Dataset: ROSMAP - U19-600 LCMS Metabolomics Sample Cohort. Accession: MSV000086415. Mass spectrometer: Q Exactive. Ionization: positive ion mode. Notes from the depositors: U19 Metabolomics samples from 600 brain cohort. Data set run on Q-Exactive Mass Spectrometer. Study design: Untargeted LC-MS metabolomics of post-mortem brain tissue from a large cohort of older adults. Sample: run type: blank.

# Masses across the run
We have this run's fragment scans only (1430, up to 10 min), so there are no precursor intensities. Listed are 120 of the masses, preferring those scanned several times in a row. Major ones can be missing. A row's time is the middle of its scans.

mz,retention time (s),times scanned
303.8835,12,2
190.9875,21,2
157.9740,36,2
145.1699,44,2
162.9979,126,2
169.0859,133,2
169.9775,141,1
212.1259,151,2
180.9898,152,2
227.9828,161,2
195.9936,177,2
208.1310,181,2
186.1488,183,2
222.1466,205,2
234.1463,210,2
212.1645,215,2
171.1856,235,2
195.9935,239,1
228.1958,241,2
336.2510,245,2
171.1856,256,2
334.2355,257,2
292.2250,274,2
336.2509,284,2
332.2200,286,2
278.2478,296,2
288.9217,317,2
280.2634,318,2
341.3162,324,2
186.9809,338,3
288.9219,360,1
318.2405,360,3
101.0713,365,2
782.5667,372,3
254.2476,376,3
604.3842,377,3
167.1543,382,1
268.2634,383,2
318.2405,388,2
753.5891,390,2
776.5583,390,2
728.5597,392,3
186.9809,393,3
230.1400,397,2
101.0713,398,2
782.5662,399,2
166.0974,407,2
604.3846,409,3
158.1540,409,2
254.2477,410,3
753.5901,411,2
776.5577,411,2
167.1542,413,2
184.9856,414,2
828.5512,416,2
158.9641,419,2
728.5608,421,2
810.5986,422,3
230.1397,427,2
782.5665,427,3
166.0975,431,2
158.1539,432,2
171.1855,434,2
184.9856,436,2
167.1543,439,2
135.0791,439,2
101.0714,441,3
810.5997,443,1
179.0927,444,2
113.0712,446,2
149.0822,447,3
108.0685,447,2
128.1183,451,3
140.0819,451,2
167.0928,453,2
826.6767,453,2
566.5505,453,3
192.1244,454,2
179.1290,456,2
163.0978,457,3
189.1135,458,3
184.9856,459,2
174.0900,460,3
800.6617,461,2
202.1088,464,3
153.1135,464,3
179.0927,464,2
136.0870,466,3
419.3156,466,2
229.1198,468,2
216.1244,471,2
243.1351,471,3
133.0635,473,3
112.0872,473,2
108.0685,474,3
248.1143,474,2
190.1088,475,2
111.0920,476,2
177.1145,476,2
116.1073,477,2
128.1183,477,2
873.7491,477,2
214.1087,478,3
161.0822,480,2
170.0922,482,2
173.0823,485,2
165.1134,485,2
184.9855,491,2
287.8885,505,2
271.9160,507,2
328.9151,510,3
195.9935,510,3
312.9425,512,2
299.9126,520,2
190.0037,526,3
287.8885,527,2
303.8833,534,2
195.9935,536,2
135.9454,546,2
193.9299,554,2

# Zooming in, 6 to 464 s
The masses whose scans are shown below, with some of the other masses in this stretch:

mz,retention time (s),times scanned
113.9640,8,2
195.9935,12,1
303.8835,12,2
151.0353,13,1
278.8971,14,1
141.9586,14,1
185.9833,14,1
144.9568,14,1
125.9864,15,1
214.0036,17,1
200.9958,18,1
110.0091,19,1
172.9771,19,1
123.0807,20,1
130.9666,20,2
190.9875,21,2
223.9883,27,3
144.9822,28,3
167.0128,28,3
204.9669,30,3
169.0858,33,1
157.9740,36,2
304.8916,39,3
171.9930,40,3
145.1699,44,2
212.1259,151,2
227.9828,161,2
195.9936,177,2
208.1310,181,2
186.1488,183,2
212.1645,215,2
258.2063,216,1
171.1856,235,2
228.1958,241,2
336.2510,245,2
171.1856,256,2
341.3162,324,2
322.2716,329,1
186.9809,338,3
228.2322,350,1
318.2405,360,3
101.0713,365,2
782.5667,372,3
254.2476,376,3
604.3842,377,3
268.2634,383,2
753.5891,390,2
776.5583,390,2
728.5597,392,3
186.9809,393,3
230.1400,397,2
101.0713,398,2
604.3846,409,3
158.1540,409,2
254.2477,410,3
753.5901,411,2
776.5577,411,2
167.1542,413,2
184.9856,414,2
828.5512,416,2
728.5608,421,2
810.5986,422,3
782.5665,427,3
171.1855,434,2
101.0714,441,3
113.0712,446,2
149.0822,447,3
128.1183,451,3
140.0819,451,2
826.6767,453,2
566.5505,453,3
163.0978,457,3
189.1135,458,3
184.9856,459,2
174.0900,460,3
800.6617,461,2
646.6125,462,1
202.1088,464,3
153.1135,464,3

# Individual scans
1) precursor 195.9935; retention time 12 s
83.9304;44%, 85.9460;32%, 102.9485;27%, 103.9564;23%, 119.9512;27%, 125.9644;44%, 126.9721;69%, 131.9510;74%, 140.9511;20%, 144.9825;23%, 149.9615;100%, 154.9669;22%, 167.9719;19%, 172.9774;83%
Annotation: Reads as inorganic or metal-containing ion.

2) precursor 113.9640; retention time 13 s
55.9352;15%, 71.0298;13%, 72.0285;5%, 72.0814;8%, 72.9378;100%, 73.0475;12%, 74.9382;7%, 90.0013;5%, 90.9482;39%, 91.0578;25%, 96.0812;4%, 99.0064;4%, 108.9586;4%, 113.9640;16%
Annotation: Reads as iron adduct ion (FeC2H4NO+).

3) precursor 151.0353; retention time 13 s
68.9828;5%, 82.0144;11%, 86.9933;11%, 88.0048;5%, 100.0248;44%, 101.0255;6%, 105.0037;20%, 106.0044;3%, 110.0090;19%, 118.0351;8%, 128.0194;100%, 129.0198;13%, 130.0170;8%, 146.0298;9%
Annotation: Reads as magnesium adduct ion (MgC5H7N2O2+).

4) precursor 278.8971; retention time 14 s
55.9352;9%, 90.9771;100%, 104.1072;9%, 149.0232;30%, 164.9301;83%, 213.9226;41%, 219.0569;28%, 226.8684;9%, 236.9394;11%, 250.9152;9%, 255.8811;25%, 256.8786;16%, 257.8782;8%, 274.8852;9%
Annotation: Reads as inorganic or metal-containing ion.

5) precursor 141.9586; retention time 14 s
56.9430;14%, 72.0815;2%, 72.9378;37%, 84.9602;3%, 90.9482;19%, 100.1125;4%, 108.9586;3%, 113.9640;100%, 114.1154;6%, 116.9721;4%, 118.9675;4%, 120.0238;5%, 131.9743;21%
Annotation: Reads as inorganic or metal-containing ion.

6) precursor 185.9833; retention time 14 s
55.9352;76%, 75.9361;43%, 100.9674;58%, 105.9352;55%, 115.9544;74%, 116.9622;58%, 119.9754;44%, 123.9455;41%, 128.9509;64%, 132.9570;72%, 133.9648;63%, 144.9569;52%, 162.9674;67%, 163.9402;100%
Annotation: Reads as inorganic or metal-containing ion.

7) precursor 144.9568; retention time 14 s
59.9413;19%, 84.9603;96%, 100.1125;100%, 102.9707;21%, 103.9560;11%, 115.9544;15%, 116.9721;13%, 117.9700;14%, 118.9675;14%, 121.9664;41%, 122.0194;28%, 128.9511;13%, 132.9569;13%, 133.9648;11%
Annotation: Reads as inorganic or metal-containing ion.

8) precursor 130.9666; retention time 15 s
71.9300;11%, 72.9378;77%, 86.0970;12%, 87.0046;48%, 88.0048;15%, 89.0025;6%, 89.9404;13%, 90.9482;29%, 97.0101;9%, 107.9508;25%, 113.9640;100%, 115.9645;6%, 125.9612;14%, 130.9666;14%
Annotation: Reads as iron adduct ion (FeC2H5NO2+).

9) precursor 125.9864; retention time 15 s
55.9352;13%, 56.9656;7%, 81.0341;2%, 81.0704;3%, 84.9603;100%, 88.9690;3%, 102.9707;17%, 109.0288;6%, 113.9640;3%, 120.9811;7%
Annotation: Reads as calcium adduct ion (CaC3H4NO2+).

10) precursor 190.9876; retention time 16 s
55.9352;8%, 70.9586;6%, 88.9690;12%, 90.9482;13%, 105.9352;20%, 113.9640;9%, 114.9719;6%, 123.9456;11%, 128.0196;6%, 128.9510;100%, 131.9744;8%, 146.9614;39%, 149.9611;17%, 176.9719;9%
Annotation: Reads as inorganic or metal-containing ion.

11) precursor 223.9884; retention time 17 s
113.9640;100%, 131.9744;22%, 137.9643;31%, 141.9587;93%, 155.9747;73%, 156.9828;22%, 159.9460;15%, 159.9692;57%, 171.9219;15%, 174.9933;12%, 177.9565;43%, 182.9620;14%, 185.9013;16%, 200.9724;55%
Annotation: Reads as inorganic or metal-containing ion.

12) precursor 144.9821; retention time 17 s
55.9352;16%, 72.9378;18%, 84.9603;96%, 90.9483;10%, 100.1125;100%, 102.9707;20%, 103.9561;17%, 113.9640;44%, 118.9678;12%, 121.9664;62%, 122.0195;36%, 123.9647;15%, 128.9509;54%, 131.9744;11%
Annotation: Reads as inorganic or metal-containing ion.

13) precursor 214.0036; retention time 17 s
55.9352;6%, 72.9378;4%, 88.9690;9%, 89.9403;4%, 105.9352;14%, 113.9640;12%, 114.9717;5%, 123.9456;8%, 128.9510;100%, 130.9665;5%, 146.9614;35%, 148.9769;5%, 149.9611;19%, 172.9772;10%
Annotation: Reads as inorganic or metal-containing ion.

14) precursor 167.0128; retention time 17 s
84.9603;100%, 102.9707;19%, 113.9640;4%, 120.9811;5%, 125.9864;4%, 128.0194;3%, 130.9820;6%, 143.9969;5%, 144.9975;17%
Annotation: Reads as inorganic or metal-containing ion.

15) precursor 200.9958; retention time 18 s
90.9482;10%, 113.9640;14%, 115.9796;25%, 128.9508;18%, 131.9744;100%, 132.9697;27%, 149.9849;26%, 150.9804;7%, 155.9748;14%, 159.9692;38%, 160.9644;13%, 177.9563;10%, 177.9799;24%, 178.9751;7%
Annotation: Reads as inorganic or metal-containing ion.

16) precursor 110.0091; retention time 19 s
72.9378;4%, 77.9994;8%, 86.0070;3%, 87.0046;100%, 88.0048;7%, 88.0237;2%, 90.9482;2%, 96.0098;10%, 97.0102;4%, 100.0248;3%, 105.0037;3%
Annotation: Reads as magnesium adduct ion (MgC3H4NO2+).

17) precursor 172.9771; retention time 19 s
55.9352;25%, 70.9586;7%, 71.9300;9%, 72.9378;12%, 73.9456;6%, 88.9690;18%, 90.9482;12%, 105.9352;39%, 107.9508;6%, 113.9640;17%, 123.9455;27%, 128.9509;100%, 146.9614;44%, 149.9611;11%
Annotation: Reads as inorganic or metal-containing ion.

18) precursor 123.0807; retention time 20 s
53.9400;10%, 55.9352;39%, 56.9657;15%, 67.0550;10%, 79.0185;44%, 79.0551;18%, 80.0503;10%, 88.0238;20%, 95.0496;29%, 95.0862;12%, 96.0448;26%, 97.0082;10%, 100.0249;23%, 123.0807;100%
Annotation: C8H11O+; most likely C8H10O as [M+H]+. No structure assigned.

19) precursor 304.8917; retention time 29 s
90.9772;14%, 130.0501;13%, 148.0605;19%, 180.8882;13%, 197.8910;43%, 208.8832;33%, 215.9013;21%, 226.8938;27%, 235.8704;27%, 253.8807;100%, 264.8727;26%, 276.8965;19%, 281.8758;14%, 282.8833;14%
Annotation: Reads as inorganic or metal-containing ion.

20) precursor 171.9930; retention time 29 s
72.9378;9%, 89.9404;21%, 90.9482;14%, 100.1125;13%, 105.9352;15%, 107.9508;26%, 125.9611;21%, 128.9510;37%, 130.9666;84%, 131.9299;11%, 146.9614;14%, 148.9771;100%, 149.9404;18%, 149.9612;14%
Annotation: Reads as inorganic or metal-containing ion.

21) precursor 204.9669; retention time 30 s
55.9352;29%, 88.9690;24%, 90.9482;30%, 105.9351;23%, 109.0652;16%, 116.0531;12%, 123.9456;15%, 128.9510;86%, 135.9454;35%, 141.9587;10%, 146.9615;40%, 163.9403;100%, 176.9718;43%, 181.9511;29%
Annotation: Reads as inorganic or metal-containing ion.

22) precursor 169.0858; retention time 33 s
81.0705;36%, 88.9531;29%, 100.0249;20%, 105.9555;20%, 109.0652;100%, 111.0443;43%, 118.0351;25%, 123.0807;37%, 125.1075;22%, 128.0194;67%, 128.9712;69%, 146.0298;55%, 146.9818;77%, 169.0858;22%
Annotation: C9H13O3+; most likely C9H12O3 as [M+H]+. No structure assigned. Some main peaks are unassigned, so the spectrum may be mixed.

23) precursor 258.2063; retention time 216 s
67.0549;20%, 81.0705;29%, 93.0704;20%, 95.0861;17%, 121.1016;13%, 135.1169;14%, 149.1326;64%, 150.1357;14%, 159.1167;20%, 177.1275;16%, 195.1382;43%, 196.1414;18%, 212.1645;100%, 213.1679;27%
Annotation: Ion formula C14H28NO3+; adduct and structure open.
Chance of each structure for C14H27NO3 [M+H]+:
10% CCOC(=O)CCCCCCCCCCC(N)=O (in silico)
90% none of these
Assigned peaks:
67.0549 = C5H7+
81.0705 = C6H9+
93.0704 = C7H9+
95.0861 = C7H11+
121.1016 = C9H13+
135.1169 = C10H15+
149.1326 = C11H17+
159.1167 = C12H15+
177.1275 = C12H17O+
195.1382 = C12H19O2+
212.1645 = C12H22NO2+

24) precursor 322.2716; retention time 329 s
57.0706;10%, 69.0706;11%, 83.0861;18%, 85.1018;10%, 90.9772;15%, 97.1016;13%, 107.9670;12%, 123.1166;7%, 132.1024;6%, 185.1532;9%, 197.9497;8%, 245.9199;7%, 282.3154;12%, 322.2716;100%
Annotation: Ion formula C18H37NNaO2+; adduct and structure open. This ion alone may not settle the call.
Assigned peaks:
57.0706 = C4H9+
69.0706 = C5H9+
83.0861 = C6H11+
85.1018 = C6H13+
97.1016 = C7H13+
123.1166 = C9H15+
132.1024 = C6H14NO2+
185.1532 = C11H21O2+
322.2716 = C18H37NNaO2+ precursor

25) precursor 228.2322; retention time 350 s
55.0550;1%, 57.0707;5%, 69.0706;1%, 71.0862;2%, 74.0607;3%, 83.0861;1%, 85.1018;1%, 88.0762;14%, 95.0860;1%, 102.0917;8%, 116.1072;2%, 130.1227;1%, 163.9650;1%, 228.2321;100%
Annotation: Ion formula C14H30NO+; adduct and structure open.
Assigned peaks:
55.0550 = C4H7+
57.0707 = C4H9+
69.0706 = C5H9+
71.0862 = C5H11+
74.0607 = C3H8NO+
83.0861 = C6H11+
85.1018 = C6H13+
88.0762 = C4H10NO+
95.0860 = C7H11+
102.0917 = C5H12NO+
116.1072 = C6H14NO+
130.1227 = C7H16NO+
228.2321 = C14H30NO+ precursor

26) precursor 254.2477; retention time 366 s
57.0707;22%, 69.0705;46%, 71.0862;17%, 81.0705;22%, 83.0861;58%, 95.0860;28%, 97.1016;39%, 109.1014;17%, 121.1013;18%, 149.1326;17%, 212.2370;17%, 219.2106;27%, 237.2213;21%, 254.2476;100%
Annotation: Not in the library, but it fragments like FA 22:1 amide offset by -84.0939 = -C6H12. (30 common, 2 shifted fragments) Formula C16H31NO, [M+H]+. Most simply C6H12 fewer (shorter chain), position undetermined. Treat the relationship as a lead only.
Assigned peaks:
57.0707 = C4H9+
69.0705 = C5H9+
71.0862 = C5H11+
81.0705 = C6H9+
83.0861 = C6H11+
95.0860 = C7H11+
97.1016 = C7H13+
109.1014 = C8H13+
121.1013 = C9H13+
219.2106 = C16H27+
237.2213 = C16H29O+
254.2476 = C16H32NO+ precursor

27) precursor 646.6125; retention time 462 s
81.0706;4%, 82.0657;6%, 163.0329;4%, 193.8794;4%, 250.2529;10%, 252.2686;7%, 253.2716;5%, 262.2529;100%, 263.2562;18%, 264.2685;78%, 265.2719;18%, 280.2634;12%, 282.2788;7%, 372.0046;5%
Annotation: ceramide; Cer 42:3;O2; C42H79NO3; [M+H]+. Sum composition; the individual chains are not resolved.
Assigned peaks:
81.0706 = C6H9+
82.0657 = C5H8N+
250.2529 = C17H32N+
252.2686 = C17H34N+
262.2529 = C18H32N+
264.2685 = C18H34N+
280.2634 = C18H34NO+
282.2788 = C18H36NO+

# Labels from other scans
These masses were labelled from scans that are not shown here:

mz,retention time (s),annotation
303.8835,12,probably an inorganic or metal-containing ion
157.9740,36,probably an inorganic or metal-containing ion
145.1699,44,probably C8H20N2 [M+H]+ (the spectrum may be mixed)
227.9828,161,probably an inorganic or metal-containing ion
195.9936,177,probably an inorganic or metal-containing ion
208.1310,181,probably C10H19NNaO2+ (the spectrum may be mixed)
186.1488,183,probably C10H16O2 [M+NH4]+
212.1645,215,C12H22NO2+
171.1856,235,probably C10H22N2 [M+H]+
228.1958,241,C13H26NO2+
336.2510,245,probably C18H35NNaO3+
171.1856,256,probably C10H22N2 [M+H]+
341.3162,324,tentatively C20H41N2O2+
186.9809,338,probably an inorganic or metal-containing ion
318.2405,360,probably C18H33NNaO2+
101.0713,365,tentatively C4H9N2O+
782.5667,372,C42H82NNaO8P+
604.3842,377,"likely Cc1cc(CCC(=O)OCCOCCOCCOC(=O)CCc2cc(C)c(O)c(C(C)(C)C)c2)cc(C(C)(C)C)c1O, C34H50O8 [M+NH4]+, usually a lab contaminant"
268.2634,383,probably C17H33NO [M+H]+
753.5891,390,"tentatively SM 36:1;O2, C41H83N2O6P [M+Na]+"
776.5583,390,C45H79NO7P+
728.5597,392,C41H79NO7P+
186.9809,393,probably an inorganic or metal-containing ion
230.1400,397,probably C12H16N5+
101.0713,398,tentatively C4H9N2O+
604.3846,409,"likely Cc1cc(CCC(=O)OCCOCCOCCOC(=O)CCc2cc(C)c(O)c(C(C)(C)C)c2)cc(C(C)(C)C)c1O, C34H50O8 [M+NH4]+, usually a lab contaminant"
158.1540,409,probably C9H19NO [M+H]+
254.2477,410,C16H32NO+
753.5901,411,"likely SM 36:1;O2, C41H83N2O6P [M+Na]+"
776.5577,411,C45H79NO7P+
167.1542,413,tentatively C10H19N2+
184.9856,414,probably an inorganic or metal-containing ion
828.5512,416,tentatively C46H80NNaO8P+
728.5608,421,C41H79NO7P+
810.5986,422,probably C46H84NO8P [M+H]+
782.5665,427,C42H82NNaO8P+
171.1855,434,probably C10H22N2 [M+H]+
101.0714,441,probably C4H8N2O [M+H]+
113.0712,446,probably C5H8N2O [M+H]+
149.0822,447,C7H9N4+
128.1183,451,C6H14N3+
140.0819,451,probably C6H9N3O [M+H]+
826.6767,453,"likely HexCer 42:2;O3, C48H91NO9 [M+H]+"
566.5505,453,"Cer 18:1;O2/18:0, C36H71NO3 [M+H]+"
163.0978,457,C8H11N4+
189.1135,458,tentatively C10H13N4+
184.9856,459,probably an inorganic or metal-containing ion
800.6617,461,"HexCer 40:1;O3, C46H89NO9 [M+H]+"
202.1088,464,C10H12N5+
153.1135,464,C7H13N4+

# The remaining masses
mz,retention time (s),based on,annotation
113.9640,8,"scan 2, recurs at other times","probably an iron adduct ion (perhaps background, or a peak's tail)"
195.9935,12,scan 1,probably an inorganic or metal-containing ion
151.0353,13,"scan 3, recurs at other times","probably a magnesium adduct ion (perhaps background, or a peak's tail)"
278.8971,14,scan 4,probably an inorganic or metal-containing ion
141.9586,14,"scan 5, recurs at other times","probably an inorganic or metal-containing ion (perhaps background, or a peak's tail)"
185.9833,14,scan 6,probably an inorganic or metal-containing ion
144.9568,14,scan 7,probably an inorganic or metal-containing ion
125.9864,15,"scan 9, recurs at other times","probably a calcium adduct ion (perhaps background, or a peak's tail)"
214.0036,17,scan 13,probably an inorganic or metal-containing ion
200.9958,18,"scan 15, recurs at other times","probably an inorganic or metal-containing ion (perhaps background, or a peak's tail)"
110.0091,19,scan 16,probably a magnesium adduct ion
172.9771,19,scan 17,probably an inorganic or metal-containing ion
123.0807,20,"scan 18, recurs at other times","probably C8H10O [M+H]+ (perhaps background, or a peak's tail)"
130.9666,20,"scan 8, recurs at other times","probably an iron adduct ion (perhaps background, or a peak's tail)"
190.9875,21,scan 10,probably an inorganic or metal-containing ion
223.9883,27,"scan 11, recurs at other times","probably an inorganic or metal-containing ion (perhaps background, or a peak's tail)"
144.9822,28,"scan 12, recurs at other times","probably an inorganic or metal-containing ion (perhaps background, or a peak's tail)"
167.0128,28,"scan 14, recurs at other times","probably an inorganic or metal-containing ion (perhaps background, or a peak's tail)"
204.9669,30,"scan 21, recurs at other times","probably an inorganic or metal-containing ion (perhaps background, or a peak's tail)"
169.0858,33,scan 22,probably C9H12O3 [M+H]+ (the spectrum may be mixed)
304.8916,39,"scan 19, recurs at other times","probably an inorganic or metal-containing ion (perhaps background, or a peak's tail)"
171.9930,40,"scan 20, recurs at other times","probably an inorganic or metal-containing ion (perhaps background, or a peak's tail)"
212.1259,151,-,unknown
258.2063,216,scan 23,C14H28NO3+
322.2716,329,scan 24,probably C18H37NNaO2+
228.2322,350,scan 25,C14H30NO+
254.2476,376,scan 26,probably C16H31NO [M+H]+
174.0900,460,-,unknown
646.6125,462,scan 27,"Cer 42:3;O2, C42H79NO3 [M+H]+"